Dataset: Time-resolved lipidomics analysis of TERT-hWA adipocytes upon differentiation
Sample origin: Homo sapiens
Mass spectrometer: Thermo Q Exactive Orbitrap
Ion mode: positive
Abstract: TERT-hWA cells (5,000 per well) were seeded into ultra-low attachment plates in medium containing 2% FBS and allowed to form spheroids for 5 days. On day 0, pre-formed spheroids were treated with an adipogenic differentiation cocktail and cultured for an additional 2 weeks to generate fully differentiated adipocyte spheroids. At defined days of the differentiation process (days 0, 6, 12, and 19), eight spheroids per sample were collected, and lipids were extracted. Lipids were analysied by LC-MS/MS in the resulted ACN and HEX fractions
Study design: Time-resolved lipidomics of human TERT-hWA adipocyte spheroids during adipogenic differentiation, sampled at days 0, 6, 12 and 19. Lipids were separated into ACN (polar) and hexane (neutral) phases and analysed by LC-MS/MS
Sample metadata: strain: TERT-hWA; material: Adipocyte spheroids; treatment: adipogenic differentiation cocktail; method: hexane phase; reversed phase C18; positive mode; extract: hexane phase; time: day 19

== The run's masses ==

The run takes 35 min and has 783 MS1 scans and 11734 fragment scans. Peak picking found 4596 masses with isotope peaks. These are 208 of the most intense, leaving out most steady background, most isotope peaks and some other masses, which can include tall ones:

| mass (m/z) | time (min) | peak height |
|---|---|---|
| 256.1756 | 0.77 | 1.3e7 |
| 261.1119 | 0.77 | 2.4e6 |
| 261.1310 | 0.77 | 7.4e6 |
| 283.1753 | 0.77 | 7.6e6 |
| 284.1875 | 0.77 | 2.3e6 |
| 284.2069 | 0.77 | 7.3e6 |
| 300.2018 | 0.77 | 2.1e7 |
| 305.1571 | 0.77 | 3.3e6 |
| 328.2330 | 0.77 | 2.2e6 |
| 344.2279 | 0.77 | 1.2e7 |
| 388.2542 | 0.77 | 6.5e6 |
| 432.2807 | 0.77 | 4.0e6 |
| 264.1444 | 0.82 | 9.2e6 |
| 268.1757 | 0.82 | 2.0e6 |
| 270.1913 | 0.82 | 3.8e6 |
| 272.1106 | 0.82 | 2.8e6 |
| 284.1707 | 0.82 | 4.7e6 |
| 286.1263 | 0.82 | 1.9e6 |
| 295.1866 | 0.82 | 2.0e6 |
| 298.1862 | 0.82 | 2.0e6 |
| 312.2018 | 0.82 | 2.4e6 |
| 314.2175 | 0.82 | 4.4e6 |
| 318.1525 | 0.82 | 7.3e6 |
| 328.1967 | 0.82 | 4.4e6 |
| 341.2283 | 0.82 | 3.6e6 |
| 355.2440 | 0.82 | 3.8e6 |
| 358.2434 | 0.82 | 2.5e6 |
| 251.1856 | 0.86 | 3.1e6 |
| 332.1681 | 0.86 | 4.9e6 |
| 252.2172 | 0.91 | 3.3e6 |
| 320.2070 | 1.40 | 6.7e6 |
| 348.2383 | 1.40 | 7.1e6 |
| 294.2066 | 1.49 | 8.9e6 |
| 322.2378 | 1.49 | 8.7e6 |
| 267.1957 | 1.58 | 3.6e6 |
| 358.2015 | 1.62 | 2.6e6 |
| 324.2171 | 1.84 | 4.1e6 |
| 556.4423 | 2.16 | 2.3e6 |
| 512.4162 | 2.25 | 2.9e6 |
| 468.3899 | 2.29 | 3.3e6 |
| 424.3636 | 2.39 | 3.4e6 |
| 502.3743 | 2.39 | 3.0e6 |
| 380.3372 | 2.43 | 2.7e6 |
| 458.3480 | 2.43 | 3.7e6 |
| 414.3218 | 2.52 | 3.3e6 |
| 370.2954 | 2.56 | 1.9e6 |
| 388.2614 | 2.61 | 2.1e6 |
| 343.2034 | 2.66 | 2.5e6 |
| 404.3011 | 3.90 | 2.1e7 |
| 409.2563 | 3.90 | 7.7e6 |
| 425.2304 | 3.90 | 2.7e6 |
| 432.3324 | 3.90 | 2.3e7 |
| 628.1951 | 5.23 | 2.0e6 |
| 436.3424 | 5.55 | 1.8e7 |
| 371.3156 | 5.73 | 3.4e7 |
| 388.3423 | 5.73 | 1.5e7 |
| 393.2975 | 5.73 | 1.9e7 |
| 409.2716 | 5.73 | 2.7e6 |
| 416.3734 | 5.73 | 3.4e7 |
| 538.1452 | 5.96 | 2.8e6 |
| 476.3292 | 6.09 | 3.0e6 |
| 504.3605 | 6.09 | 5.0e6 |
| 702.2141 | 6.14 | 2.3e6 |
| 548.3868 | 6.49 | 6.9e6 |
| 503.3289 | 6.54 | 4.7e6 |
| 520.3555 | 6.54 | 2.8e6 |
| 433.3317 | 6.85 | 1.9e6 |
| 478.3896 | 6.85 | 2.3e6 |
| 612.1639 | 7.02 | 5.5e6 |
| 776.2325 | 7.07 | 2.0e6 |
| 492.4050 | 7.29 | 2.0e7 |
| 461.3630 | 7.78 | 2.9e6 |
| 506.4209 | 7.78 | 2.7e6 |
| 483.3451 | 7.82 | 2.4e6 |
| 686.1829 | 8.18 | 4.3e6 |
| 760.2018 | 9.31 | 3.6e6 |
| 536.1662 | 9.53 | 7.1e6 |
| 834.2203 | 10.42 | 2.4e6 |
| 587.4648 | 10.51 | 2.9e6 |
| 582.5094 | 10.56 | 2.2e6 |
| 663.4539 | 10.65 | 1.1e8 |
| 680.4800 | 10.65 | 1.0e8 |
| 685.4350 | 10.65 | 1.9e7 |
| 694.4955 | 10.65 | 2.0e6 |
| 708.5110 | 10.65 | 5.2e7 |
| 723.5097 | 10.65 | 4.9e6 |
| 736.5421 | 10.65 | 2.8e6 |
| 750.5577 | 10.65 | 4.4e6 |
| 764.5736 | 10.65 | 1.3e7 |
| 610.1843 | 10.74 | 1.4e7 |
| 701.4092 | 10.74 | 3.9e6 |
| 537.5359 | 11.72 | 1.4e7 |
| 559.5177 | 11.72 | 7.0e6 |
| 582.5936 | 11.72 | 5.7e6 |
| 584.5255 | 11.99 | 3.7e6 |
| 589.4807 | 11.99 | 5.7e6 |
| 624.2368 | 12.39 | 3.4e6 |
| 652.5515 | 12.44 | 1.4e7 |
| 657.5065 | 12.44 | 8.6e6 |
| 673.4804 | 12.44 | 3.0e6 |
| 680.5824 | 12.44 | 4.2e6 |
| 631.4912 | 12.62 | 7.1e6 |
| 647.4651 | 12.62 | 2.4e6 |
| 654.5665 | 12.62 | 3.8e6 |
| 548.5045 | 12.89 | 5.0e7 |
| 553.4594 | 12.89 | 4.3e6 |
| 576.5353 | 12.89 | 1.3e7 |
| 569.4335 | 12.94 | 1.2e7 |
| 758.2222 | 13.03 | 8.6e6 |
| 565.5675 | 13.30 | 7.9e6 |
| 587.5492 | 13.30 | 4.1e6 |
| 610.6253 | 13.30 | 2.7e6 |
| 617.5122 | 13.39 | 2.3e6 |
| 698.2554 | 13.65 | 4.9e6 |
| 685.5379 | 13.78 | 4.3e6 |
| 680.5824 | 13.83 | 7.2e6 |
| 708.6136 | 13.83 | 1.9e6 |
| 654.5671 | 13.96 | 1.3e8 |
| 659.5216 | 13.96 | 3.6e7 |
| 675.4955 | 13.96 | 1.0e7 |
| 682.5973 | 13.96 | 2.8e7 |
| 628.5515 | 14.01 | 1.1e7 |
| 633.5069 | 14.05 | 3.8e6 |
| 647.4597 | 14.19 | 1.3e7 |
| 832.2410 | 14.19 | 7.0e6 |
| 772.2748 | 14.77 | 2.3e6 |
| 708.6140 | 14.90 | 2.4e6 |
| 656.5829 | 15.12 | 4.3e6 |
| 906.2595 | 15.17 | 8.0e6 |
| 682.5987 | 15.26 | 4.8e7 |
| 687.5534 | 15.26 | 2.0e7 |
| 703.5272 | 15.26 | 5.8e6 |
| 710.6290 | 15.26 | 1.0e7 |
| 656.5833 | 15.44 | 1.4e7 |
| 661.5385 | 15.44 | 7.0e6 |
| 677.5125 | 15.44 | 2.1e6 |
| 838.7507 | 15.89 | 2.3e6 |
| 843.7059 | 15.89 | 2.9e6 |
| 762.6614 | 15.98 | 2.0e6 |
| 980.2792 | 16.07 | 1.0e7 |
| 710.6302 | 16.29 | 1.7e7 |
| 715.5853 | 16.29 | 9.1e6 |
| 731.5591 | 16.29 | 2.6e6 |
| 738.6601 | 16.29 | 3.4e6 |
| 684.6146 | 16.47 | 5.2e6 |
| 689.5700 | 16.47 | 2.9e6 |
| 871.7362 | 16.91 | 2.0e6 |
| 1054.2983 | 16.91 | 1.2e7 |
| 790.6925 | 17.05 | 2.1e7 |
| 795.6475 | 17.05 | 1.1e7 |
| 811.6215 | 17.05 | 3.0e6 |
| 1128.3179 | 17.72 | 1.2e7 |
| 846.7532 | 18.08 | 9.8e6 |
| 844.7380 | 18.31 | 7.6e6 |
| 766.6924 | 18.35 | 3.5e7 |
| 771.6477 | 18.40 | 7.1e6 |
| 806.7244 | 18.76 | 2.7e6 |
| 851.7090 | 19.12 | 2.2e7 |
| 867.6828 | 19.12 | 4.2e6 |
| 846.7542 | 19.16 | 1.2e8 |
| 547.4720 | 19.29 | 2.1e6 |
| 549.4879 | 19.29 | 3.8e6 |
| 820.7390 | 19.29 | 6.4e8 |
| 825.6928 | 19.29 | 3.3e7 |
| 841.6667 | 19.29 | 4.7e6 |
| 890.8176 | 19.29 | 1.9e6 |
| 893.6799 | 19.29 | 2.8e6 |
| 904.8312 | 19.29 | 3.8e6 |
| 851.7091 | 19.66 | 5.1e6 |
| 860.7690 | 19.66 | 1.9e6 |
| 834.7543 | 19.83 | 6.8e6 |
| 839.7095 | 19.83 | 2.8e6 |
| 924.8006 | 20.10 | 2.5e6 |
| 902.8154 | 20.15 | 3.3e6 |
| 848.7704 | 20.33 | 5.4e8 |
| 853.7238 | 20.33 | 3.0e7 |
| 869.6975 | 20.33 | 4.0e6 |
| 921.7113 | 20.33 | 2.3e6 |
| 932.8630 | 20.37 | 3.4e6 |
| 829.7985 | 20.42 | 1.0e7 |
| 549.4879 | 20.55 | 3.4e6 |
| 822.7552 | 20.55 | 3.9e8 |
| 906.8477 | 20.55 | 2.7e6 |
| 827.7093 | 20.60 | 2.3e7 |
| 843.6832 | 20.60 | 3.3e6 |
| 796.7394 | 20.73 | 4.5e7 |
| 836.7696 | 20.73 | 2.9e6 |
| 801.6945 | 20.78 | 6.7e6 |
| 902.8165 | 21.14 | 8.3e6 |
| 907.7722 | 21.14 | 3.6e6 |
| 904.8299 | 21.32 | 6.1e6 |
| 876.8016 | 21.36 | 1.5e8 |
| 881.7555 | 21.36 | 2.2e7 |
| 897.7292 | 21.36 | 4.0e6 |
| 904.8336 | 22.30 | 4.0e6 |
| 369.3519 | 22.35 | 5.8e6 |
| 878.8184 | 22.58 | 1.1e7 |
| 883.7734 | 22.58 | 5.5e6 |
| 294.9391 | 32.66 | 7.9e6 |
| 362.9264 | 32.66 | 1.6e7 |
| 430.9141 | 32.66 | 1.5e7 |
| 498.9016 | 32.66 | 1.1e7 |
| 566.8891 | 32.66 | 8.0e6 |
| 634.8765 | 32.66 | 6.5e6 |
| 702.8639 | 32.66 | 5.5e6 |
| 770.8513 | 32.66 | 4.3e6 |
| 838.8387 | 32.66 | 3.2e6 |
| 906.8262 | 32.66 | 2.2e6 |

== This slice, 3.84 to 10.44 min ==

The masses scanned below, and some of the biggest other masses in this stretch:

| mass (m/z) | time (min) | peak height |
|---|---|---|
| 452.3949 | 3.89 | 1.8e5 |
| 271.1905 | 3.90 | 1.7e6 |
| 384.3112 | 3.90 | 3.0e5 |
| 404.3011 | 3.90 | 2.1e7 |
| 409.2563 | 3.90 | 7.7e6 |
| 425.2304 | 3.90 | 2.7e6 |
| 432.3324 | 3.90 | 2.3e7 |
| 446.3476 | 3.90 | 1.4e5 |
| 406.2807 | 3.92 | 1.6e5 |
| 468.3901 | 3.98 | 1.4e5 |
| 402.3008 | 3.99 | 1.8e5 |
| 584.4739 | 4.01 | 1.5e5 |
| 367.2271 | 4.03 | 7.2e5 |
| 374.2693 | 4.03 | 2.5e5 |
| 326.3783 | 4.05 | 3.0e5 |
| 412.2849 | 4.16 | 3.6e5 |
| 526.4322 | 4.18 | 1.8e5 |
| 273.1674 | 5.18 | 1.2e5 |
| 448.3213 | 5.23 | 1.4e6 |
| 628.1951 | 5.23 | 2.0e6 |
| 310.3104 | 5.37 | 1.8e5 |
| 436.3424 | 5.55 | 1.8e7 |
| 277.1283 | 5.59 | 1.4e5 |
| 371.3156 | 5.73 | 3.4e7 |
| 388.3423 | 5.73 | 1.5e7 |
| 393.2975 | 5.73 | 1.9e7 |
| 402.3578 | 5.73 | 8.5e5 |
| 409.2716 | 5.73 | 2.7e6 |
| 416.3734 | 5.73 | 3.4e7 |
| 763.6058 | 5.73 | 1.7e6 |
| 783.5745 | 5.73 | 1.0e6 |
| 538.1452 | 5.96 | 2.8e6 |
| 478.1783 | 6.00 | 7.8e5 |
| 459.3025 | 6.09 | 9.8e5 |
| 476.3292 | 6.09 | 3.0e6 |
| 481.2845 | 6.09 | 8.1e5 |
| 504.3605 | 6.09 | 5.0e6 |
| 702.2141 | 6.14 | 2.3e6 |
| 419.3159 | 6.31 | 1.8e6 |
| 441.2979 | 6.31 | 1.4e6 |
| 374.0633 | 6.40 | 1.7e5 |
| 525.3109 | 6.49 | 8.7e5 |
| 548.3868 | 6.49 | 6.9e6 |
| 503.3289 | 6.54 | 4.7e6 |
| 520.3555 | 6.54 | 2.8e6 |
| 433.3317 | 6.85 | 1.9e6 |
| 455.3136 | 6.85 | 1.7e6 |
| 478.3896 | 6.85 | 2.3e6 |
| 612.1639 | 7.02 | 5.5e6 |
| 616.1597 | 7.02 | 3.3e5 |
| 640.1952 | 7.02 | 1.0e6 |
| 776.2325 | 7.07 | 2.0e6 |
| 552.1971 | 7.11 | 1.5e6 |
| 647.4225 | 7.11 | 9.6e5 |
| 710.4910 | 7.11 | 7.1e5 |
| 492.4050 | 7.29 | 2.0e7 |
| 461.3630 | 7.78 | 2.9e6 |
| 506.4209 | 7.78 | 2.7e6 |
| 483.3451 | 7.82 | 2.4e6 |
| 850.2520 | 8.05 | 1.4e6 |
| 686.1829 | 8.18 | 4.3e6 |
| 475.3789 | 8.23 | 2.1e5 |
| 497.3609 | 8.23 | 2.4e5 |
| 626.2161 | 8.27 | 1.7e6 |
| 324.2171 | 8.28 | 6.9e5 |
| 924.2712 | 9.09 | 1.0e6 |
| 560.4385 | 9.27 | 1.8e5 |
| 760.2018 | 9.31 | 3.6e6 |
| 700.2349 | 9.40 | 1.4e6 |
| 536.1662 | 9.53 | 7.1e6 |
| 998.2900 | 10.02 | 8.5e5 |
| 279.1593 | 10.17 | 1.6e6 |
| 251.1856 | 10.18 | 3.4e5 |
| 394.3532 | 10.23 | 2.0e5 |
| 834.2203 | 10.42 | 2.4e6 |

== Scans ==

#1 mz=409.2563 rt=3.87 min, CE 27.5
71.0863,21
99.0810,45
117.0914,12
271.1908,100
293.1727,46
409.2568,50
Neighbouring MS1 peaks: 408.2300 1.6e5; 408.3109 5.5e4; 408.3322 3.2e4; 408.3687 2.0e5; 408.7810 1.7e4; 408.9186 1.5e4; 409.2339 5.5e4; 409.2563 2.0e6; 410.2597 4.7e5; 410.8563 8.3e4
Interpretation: [M+Na]+ of C21H38O6, probably Tricaproin (C6:0), CCCCCC(=O)OCC(COC(=O)CCCCC)OC(=O)CCCCC. (p = 0.71). Class: Glycerolipids.
Annotated peaks: 409.2568 precursor; 293.1727 C15H26NaO4+; 271.1908 C15H27O4+; 117.0914 C6H13O2+ (piece *OC(=O)CCCCC); 99.0810 C6H11O+ (piece *C(=O)CCCCC); 71.0863 C5H11+ (piece *CCCCC)
Chance of each structure for C21H38O6 [M+Na]+: Tricaproin (C6:0), CCCCCC(=O)OCC(COC(=O)CCCCC)OC(=O)CCCCC 0.71; 2,3-bis(2-methylpentanoyloxy)propyl 2-methylpentanoate, CCCC(C)C(=O)OCC(COC(=O)C(C)CCC)OC(=O)C(C)CCC 0.04; 2,3-bis(2-ethylbutanoyloxy)propyl 2-ethylbutanoate, CCC(CC)C(=O)OCC(COC(=O)C(CC)CC)OC(=O)C(CC)CC 0.04; other 0.21

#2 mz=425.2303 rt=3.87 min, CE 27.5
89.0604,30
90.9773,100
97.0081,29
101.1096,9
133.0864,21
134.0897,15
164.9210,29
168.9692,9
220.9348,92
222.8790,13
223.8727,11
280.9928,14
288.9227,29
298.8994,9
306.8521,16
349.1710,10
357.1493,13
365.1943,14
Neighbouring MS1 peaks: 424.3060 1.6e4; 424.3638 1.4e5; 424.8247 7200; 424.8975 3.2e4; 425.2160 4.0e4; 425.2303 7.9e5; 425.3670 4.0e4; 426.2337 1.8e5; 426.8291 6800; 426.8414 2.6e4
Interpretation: Appears at about the same time as scan 1, and the two masses fit one molecule, C21H38O6, as [M+Na]+ there and [M+K]+ here. So this ion is probably C21H38KO6+.

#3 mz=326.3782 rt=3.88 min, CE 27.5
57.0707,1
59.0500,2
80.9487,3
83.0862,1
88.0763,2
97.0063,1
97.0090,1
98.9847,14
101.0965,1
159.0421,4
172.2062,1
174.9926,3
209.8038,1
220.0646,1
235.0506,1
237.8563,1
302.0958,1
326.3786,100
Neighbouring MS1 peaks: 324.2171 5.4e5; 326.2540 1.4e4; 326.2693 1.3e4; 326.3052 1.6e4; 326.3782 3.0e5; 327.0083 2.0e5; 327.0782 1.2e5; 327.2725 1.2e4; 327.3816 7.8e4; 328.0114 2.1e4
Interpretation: By mass alone: 172.2062 C11H26N+, 101.0965 C6H13O+, 88.0763 C4H10NO+, 83.0862 C6H11+, 59.0500 C3H7O+.

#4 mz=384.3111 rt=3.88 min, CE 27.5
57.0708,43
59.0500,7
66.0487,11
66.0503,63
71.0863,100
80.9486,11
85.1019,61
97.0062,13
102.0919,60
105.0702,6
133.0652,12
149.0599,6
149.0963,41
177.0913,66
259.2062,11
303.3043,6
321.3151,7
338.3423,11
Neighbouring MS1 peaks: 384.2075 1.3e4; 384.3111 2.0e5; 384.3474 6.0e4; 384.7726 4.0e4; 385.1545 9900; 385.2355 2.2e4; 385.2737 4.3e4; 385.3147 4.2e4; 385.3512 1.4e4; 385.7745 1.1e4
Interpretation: Tentative composition C22H42NO4+. (p = 0.82).
Annotated peaks: 177.0913 C11H13O2+; 149.0963 C10H13O+; 149.0599 C9H9O2+; 133.0652 C9H9O+; 105.0702 C8H9+; 85.1019 C6H13+; 71.0863 C5H11+; 59.0500 C3H7O+; 57.0708 C4H9+

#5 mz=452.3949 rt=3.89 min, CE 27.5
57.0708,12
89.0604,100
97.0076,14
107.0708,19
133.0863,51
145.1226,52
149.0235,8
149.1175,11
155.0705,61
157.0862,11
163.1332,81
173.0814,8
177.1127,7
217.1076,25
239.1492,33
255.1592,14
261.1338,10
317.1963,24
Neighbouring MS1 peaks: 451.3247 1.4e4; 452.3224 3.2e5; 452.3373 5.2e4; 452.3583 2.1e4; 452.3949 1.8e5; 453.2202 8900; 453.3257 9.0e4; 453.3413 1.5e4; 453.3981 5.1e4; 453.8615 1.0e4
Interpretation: Likely formula C24H50O6 ([M+NH4]+, ion C24H54NO6+). (p = 0.79) The spectrum may be mixed.
Annotated peaks: 239.1492 C10H23O6+; 173.0814 C8H13O4+; 163.1332 C8H19O3+; 157.0862 C8H13O3+; 155.0705 C8H11O3+; 149.1175 C7H17O3+; 145.1226 C8H17O2+; 107.0708 C4H11O3+; 57.0708 C4H9+
Chance of each structure for C24H50O6 [M+NH4]+: CCCCCCCCCCCCCCOCCOCCOCCOCCOCCO 0.19; CCCCCCCCCCOCCOCCOCCOCCOCCOCCCC 0.09; other 0.72

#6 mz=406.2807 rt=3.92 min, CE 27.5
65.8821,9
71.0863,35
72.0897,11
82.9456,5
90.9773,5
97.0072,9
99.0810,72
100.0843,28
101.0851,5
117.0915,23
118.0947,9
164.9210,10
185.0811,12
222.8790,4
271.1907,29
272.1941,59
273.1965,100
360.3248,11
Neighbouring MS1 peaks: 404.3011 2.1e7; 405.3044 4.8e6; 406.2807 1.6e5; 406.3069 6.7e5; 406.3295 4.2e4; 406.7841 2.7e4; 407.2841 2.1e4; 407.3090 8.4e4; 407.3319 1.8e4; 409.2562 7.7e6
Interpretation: Likely formula C20H36O7 ([M+NH4]+, ion C20H40NO7+). Some main peaks are unassigned, so the spectrum may be mixed. The spectrum may be mixed.

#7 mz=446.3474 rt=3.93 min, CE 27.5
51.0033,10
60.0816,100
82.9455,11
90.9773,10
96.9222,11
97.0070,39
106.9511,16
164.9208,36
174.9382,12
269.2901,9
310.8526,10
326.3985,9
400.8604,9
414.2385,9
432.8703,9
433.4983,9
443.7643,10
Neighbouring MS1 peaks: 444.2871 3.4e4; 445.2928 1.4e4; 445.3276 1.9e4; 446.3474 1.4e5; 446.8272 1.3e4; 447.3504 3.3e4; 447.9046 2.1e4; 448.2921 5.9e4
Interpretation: Tentative composition C22H49NNaO6+. This ion alone may not settle the call. Some main peaks are unassigned, so the spectrum may be mixed.

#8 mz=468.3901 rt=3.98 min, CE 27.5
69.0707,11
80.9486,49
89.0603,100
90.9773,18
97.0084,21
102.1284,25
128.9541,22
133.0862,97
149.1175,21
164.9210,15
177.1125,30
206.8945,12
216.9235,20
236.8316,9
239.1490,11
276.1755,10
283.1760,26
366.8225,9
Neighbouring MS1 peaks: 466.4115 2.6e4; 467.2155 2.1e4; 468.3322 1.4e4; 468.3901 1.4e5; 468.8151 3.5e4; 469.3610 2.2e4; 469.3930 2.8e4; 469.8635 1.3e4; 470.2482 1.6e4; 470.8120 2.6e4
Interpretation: Tentative composition C24H54NO7+. (p = 0.81). Class: Organooxygen compounds.
Annotated peaks: 283.1760 C12H27O7+; 239.1490 C10H23O6+; 149.1175 C7H17O3+; 69.0707 C5H9+

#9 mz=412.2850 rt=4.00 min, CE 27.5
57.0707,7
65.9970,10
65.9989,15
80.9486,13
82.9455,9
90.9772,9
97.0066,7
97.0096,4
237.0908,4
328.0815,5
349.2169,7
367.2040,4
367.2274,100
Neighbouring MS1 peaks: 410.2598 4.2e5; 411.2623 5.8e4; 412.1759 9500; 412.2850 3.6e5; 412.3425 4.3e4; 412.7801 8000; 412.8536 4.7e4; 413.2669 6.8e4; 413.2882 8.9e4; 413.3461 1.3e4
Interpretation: Losses from the precursor: C2H7N to 367.2274. By mass alone: 57.0707 C4H9+. Formula candidates: C26H38NO3+, score 0.18.

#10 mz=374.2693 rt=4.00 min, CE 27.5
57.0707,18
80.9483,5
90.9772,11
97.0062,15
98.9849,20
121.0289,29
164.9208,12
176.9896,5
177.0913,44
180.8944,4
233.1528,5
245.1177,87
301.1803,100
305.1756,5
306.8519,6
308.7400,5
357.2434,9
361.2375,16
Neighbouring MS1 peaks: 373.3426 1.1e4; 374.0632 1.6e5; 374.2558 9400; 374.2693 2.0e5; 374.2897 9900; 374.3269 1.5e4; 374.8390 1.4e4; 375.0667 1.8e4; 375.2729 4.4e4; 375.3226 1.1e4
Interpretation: Likely formula C23H32O3 ([M+NH4]+, ion C23H36NO3+). (p = 0.71).
Annotated peaks: 357.2434 C23H33O3+ loss of NH3; 301.1803 C19H25O3+ loss of C4H11N; 245.1177 C15H17O3+; 177.0913 C11H13O2+; 121.0289 C7H5O2+; 57.0707 C4H9+

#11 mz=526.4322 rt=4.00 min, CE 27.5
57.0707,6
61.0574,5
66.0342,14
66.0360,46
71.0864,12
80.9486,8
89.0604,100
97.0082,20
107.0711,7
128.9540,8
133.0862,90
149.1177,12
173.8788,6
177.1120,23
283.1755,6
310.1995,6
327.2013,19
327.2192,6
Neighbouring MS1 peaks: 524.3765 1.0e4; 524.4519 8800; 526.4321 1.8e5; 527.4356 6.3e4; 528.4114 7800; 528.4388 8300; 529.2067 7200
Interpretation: Likely formula C27H56O8 ([M+NH4]+, ion C27H60NO8+). (p = 0.88). Class: Organooxygen compounds.
Annotated peaks: 327.2013 C14H31O8+; 283.1755 C12H27O7+; 149.1177 C7H17O3+; 107.0711 C4H11O3+; 71.0864 C5H11+; 57.0707 C4H9+
Chance of each structure for C27H56O8 [M+NH4]+: CCCCCCCCCCCCCOCCOCCOCCOCCOCCOCCOCCO 0.26; CC(C)CCCCCCCCCCOCCOCCOCCOCCOCCOCCOCCO 0.07; CCCCCCCCCCCC(C)OCCOCCOCCOCCOCCOCCOCCO (in silico) 0.04; other 0.63

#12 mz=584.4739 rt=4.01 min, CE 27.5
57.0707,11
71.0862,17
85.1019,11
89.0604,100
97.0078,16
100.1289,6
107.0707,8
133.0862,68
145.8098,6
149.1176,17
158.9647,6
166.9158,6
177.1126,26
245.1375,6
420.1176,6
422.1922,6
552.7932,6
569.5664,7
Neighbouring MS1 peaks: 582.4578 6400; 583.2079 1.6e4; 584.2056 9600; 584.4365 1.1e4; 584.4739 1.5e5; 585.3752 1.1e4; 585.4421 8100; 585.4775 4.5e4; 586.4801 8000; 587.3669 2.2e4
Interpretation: [M+NH4]+ of C30H62O9; a weak lead is CCCCCCCCCCCCCCOCCOCCOCCOCCOCCOCCOCCOCCO or something close to it. (p = 0.54). Class: Organooxygen compounds.
Annotated peaks: 177.1126 C8H17O4+; 149.1176 C7H17O3+; 133.0862 C6H13O3+; 107.0707 C4H11O3+; 89.0604 C4H9O2+; 85.1019 C6H13+; 71.0862 C5H11+; 57.0707 C4H9+

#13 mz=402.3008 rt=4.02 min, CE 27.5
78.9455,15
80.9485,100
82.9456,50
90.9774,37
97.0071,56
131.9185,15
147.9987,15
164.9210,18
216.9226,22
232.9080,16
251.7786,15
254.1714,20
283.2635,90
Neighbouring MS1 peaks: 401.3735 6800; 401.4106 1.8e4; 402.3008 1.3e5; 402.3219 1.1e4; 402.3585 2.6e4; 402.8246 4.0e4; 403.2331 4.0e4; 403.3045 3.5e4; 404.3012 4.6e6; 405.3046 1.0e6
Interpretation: Tentative composition C25H40NO3+. Some main peaks are unassigned, so the spectrum may be mixed.

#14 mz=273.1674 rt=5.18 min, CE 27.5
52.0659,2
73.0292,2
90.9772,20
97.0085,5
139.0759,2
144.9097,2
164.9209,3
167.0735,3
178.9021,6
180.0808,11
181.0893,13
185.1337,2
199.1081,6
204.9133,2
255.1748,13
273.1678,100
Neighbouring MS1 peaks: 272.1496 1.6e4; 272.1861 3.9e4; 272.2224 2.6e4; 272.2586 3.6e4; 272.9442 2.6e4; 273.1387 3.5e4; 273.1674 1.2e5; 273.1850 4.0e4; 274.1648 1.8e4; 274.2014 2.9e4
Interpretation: The ion is C12H26NaO5+. This ion alone may not settle the call. The spectrum may be mixed.

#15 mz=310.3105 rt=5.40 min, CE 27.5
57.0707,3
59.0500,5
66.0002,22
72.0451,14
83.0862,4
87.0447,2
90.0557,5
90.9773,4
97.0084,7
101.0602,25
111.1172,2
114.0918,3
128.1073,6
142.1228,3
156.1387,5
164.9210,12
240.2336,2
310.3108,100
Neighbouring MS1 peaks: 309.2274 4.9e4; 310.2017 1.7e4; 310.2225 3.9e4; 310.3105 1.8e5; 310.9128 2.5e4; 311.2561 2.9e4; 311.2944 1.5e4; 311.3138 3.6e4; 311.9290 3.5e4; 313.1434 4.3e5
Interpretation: By mass alone: 156.1387 C9H18NO+, 128.1073 C7H14NO+, 114.0918 C6H12NO+, 111.1172 C8H15+, 101.0602 C5H9O2+, 90.0557 C3H8NO2+, 87.0447 C4H7O2+, 83.0862 C6H11+, 72.0451 C3H6NO+, 59.0500 C3H7O+, 57.0707 C4H9+.

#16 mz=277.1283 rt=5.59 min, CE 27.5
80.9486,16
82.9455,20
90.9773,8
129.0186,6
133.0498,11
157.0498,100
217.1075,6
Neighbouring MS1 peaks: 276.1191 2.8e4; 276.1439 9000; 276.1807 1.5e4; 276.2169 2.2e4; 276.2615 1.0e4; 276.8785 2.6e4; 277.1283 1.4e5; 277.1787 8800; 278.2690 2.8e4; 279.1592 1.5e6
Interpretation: Tentatively Triethyl citrate, CCOC(=O)CC(O)(CC(=O)OCC)C(=O)OCC (C12H20O7, [M+H]+). This spectrum alone may not be enough to confirm it. (p = 0.61).
Annotated peaks: 217.1075 C10H17O5+ loss of C2H4O2; 157.0498 C7H9O4+; 133.0498 C5H9O4+; 129.0186 C5H5O4+
Chance of each structure for C12H20O7 [M+H]+: Triethyl citrate, CCOC(=O)CC(O)(CC(=O)OCC)C(=O)OCC 0.61; other 0.39

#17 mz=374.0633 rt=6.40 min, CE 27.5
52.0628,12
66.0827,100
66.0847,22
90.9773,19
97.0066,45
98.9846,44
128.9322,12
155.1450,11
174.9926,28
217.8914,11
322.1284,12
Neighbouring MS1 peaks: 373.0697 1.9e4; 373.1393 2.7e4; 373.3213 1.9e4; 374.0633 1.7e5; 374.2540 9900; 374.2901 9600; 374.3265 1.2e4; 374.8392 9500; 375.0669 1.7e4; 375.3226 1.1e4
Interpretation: Likely inorganic or metal-containing ion. A better scan would help confirm this. (p = 0.78)

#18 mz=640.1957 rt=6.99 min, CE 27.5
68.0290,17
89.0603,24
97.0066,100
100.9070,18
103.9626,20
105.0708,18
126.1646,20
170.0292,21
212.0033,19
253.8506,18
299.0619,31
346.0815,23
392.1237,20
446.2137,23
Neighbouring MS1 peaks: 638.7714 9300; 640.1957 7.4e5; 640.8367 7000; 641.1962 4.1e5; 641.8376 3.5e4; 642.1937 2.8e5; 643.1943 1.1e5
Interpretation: By mass alone: 105.0708 C8H9+, 89.0603 C4H9O2+. Commonly read as 89.0603 (polyethylene glycol unit), though other structures fit.

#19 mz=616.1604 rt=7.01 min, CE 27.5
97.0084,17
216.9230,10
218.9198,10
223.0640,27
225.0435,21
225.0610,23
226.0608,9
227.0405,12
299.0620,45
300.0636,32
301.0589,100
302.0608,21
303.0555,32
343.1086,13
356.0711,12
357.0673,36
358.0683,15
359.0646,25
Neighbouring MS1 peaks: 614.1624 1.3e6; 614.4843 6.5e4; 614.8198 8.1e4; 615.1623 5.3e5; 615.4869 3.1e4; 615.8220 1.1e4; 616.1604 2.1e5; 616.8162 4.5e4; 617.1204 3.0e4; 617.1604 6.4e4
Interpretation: Not annotated.

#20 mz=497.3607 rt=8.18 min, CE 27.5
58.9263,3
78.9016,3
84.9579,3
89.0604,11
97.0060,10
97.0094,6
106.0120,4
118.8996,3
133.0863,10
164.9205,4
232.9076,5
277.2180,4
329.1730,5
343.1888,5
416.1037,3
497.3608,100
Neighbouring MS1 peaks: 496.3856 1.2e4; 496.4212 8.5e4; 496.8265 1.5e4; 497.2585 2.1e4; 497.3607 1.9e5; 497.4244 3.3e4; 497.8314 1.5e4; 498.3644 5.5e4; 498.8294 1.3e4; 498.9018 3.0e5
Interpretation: Tentative composition C30H50NaO4+. This ion alone may not settle the call. (p = 0.83).
Annotated peaks: 497.3608 precursor; 343.1888 C19H28NaO4+; 329.1730 C18H26NaO4+; 277.2180 C18H29O2+

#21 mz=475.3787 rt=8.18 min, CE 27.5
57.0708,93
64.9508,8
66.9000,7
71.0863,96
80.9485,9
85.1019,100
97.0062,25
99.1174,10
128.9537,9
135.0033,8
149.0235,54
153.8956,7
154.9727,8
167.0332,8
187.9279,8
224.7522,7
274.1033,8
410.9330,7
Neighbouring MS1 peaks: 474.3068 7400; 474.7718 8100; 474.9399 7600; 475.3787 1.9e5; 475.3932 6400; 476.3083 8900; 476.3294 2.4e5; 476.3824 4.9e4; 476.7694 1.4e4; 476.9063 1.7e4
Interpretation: Likely formula C30H50O4 ([M+H]+, ion C30H51O4+). (p = 0.85). Class: Benzene and substituted derivatives.
Annotated peaks: 149.0235 C8H5O3+; 99.1174 C7H15+; 85.1019 C6H13+; 71.0863 C5H11+; 57.0708 C4H9+
Chance of each structure for C30H50O4 [M+H]+: bis(9-methyldecyl) benzene-1,2-dicarboxylate, CC(C)CCCCCCCCOC(=O)c1ccccc1C(=O)OCCCCCCCCC(C)C 0.15; Diundecyl phthalate, CCCCCCCCCCCOC(=O)c1ccccc1C(=O)OCCCCCCCCCCC 0.07; bis(3,7,7-trimethyloctyl) benzene-1,2-dicarboxylate, CC(CCCC(C)(C)C)CCOC(=O)c1ccccc1C(=O)OCCC(C)CCCC(C)(C)C 0.05; other 0.73

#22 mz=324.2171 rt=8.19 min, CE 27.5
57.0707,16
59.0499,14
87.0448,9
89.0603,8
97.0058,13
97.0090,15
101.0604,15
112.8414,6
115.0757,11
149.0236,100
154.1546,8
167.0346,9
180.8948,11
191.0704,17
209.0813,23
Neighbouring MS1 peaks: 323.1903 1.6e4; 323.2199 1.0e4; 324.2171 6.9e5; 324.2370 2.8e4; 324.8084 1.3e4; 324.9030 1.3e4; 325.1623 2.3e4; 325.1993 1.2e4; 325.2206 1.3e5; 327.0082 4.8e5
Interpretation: Likely formula C18H26O4 ([M+NH4]+, ion C18H30NO4+). (p = 0.72). Class: Benzene and substituted derivatives.
Annotated peaks: 209.0813 C11H13O4+; 167.0346 C8H7O4+; 149.0236 C8H5O3+; 115.0757 C6H11O2+; 101.0604 C5H9O2+; 87.0448 C4H7O2+; 59.0499 C3H7O+; 57.0707 C4H9+
Chance of each structure for C18H26O4 [M+NH4]+: 2-O-heptyl 1-O-propyl benzene-1,2-dicarboxylate, CCCCCCCOC(=O)c1ccccc1C(=O)OCCC 0.16; CCCOC(=O)c1ccccc1C(=O)OC(C(C)C)C(C)C 0.06; 4-O-heptyl 1-O-propyl benzene-1,4-dicarboxylate, CCCCCCCOC(=O)c1ccc(C(=O)OCCC)cc1 0.05; 3-O-heptyl 1-O-propyl benzene-1,3-dicarboxylate, CCCCCCCOC(=O)c1cccc(C(=O)OCCC)c1 0.03; other 0.70

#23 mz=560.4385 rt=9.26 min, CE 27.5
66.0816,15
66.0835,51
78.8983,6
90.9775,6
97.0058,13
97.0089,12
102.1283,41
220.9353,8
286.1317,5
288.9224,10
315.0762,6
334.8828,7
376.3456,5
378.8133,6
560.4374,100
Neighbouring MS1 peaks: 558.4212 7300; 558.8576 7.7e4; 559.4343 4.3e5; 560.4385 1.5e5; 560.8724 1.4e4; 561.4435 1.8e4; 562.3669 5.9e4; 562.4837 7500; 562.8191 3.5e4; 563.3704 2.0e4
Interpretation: Tentative composition C33H60NaO5+. The selected precursor is its M+1 isotope peak.

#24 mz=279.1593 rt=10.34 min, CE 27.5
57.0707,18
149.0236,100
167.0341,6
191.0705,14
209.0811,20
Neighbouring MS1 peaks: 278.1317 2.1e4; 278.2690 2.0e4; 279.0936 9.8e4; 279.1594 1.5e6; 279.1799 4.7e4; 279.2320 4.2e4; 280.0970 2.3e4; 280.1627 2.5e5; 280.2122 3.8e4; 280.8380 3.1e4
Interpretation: Likely formula C16H22O4 ([M+H]+, ion C16H23O4+). (p = 0.96). Class: Benzene and substituted derivatives.
Annotated peaks: 209.0811 C11H13O4+ loss of C5H10; 191.0705 C11H11O3+ loss of C5H12O; 167.0341 C8H7O4+; 149.0236 C8H5O3+; 57.0707 C4H9+
Chance of each structure for C16H22O4 [M+H]+: 2-O-pentan-2-yl 1-O-propyl benzene-1,2-dicarboxylate, CCCOC(=O)c1ccccc1C(=O)OC(C)CCC 0.06; Dibutyl phthalate, CCCCOC(=O)c1ccccc1C(=O)OCCCC 0.04; Diisobutyl phthalate, CC(C)COC(=O)c1ccccc1C(=O)OCC(C)C 0.03; other 0.87

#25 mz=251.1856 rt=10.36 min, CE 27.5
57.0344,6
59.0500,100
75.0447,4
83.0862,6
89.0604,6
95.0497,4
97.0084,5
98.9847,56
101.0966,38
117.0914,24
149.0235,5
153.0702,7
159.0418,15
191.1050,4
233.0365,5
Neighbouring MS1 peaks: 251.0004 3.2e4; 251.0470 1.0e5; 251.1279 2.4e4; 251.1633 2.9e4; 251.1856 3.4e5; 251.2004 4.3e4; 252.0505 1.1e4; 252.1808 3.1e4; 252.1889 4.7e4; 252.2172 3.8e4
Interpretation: Likely formula C12H26O5 ([M+H]+, ion C12H27O5+). (p = 0.98). Class: Organooxygen compounds.
Annotated peaks: 117.0914 C6H13O2+; 101.0966 C6H13O+; 95.0497 C6H7O+; 89.0604 C4H9O2+; 83.0862 C6H11+; 75.0447 C3H7O2+; 59.0500 C3H7O+; 57.0344 C3H5O+
Chance of each structure for C12H26O5 [M+H]+: Tetrapropylene glycol, CC(O)COC(C)COC(C)COC(C)CO 0.31; 1-[2-[2-(2-hydroxypropoxy)propoxy]propoxy]propan-2-ol, CC(O)COCC(C)OCC(C)OCC(C)O 0.06; 3-[3-[3-(3-hydroxypropoxy)propoxy]propoxy]propan-1-ol, OCCCOCCCOCCCOCCCO 0.05; CC(O)COC(C)COCC(C)OCC(C)O 0.03; other 0.55

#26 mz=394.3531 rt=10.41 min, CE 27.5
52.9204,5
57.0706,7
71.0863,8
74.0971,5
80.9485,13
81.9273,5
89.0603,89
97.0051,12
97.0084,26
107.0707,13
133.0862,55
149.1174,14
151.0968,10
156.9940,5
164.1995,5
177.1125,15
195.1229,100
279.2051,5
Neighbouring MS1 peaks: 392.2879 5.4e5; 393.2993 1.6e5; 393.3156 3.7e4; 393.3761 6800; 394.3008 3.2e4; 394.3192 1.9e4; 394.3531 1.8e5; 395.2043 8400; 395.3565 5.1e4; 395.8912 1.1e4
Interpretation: Likely formula C21H44O5 ([M+NH4]+, ion C21H48NO5+). (p = 0.95). Class: Organooxygen compounds.
Annotated peaks: 195.1229 C8H19O5+; 151.0968 C6H15O4+; 149.1174 C7H17O3+; 107.0707 C4H11O3+; 71.0863 C5H11+; 57.0706 C4H9+
Chance of each structure for C21H44O5 [M+NH4]+: 2-[2-[2-(2-tridecoxyethoxy)ethoxy]ethoxy]ethanol, CCCCCCCCCCCCCOCCOCCOCCOCCO 0.13; 2-[2-[2-(2-tridecan-7-yloxyethoxy)ethoxy]ethoxy]ethanol, CCCCCCC(CCCCCC)OCCOCCOCCOCCO 0.06; CCCCCCCCCCCC(C)OCCOCCOCCOCCO (in silico) 0.04; other 0.77

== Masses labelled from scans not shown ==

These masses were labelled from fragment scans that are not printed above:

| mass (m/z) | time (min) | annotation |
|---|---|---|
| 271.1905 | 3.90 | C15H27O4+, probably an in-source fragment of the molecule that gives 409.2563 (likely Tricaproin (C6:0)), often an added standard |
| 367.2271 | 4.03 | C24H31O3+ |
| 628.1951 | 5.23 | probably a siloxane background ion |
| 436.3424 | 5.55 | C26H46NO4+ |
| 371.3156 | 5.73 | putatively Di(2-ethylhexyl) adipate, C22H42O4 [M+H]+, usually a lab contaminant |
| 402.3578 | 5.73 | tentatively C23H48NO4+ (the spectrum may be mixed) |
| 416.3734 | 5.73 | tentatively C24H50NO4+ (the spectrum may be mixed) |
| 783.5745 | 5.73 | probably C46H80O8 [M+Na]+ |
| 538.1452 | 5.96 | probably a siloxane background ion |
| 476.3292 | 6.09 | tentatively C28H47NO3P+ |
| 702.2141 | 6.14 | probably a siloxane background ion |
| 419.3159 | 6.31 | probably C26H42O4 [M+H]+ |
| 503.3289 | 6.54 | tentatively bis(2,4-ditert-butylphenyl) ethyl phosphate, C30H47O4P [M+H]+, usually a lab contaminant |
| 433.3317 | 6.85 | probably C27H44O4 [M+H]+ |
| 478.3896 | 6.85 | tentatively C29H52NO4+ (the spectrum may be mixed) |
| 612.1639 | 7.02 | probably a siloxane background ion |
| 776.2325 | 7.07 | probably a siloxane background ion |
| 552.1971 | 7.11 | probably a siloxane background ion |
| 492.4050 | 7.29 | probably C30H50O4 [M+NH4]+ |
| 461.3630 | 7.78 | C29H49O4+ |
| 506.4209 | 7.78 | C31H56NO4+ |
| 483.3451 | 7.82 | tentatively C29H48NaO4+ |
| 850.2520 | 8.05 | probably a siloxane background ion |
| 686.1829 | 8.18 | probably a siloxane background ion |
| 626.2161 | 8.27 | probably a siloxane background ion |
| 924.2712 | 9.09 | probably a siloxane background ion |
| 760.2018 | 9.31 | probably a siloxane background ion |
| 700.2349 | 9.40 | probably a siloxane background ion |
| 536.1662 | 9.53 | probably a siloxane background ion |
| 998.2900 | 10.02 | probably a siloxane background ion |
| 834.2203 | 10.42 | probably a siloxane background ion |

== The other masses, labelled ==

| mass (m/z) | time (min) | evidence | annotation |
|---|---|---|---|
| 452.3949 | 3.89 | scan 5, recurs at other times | probably C24H50O6 [M+NH4]+ (the spectrum may be mixed) (perhaps background, or a peak's tail) |
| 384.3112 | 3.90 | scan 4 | tentatively C22H42NO4+, in a PEG-type series, so probably a contaminant |
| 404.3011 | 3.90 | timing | probably [M+NH4]+ of the molecule that gives 409.2563 (likely Tricaproin (C6:0)), often an added standard |
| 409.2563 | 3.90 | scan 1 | likely Tricaproin (C6:0), C21H38O6 [M+Na]+, often an added standard |
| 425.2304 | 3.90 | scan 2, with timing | probably [M+K]+ of the molecule that gives 409.2563 (likely Tricaproin (C6:0)), often an added standard |
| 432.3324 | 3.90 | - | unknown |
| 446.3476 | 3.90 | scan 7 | tentatively C22H49NNaO6+ (the spectrum may be mixed) |
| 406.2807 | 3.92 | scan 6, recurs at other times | probably C20H36O7 [M+NH4]+ (the spectrum may be mixed) (perhaps background, or a peak's tail) |
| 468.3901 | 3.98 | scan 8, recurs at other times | tentatively C24H54NO7+ (perhaps background, or a peak's tail) |
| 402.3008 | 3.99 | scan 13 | tentatively C25H40NO3+ (the spectrum may be mixed) |
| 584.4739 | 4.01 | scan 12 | tentatively CCCCCCCCCCCCCCOCCOCCOCCOCCOCCOCCOCCOCCO or an isomer, C30H62O9 [M+NH4]+, usually a lab contaminant |
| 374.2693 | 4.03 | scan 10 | probably C23H32O3 [M+NH4]+ |
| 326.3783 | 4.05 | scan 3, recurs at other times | unknown (perhaps background, or a peak's tail) |
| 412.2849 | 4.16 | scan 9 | unknown |
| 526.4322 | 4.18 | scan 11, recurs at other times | probably C27H56O8 [M+NH4]+ (perhaps background, or a peak's tail) |
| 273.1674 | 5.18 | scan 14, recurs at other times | probably C12H26NaO5+ (the spectrum may be mixed) (perhaps background, or a peak's tail) |
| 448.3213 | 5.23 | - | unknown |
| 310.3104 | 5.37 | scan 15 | unknown |
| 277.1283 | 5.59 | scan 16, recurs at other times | tentatively Triethyl citrate, C12H20O7 [M+H]+, usually a lab contaminant (perhaps background, or a peak's tail) |
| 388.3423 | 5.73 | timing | probably [M+NH4]+ of the molecule that gives 371.3156 (putatively Di(2-ethylhexyl) adipate), usually a lab contaminant |
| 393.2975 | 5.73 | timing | probably [M+Na]+ of the molecule that gives 371.3156 (putatively Di(2-ethylhexyl) adipate), usually a lab contaminant |
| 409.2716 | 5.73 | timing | probably [M+K]+ of the molecule that gives 371.3156 (putatively Di(2-ethylhexyl) adipate), usually a lab contaminant |
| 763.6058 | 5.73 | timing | probably [2M+Na]+ of the molecule that gives 371.3156 (putatively Di(2-ethylhexyl) adipate), usually a lab contaminant |
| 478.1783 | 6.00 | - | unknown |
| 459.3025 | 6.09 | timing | probably [M+H]+ of the molecule that gives 476.3292 (tentatively C28H43O3P) |
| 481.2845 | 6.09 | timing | probably [M+Na]+ of the molecule that gives 476.3292 (tentatively C28H43O3P) |
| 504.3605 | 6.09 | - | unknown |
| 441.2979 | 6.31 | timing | probably [M+Na]+ of the molecule that gives 419.3159 (C26H42O4) |
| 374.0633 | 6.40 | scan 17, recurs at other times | probably an inorganic or metal-containing ion (perhaps background, or a peak's tail) |
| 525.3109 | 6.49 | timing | probably [M+Na]+ of the molecule that gives 503.3289 (tentatively bis(2,4-ditert-butylphenyl) ethyl phosphate), usually a lab contaminant |
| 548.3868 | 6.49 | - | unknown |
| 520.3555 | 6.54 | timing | probably [M+NH4]+ of the molecule that gives 503.3289 (tentatively bis(2,4-ditert-butylphenyl) ethyl phosphate), usually a lab contaminant |
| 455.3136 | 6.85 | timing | probably [M+Na]+ of the molecule that gives 433.3317 (C27H44O4) |
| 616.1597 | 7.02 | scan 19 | unknown |
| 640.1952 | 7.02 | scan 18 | unknown |
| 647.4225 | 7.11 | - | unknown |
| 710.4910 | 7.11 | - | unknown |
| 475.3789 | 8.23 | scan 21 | probably C30H50O4 [M+H]+ |
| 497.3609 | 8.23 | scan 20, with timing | probably [M+Na]+ of the molecule that gives 475.3789 (C30H50O4) |
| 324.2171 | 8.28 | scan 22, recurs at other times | probably C18H26O4 [M+NH4]+ (perhaps background, or a peak's tail) |
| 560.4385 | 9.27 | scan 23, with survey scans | probably an isotope peak of 559.4341 |
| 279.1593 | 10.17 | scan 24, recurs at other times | probably C16H22O4 [M+H]+ (perhaps background, or a peak's tail) |
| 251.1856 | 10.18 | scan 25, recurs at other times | probably C12H26O5 [M+H]+ (perhaps background, or a peak's tail) |
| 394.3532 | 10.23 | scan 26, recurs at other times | probably C21H44O5 [M+NH4]+ (perhaps background, or a peak's tail) |

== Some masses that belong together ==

- At 3.90 min, 4 masses probably come from one molecule, likely Tricaproin (C6:0) (C21H38O6), often an added standard: 409.2563 [M+Na]+, 404.3011 [M+NH4]+, 425.2304 [M+K]+ and 271.1905 fragment.
- At 5.73 min, 5 masses probably come from one molecule, putatively Di(2-ethylhexyl) adipate (C22H42O4), usually a lab contaminant: 371.3156 [M+H]+, 393.2975 [M+Na]+, 388.3423 [M+NH4]+, 409.2716 [M+K]+ and 763.6058 [2M+Na]+.
- At 6.09 min, 3 masses probably come from one molecule, C28H43O3P: 476.3292 [M+NH4]+, 459.3025 [M+H]+ and 481.2845 [M+Na]+.
- At 6.31 min, 2 masses probably come from one molecule, C26H42O4: 419.3159 [M+H]+ and 441.2979 [M+Na]+.
- At 6.54 min, 3 masses probably come from one molecule, tentatively bis(2,4-ditert-butylphenyl) ethyl phosphate (C30H47O4P), usually a lab contaminant: 503.3289 [M+H]+, 525.3109 [M+Na]+ and 520.3555 [M+NH4]+.
- At 6.85 min, 2 masses probably come from one molecule, C27H44O4: 433.3317 [M+H]+ and 455.3136 [M+Na]+.
- At 8.23 min, 2 masses probably come from one molecule, C30H50O4: 475.3789 [M+H]+ and 497.3609 [M+Na]+.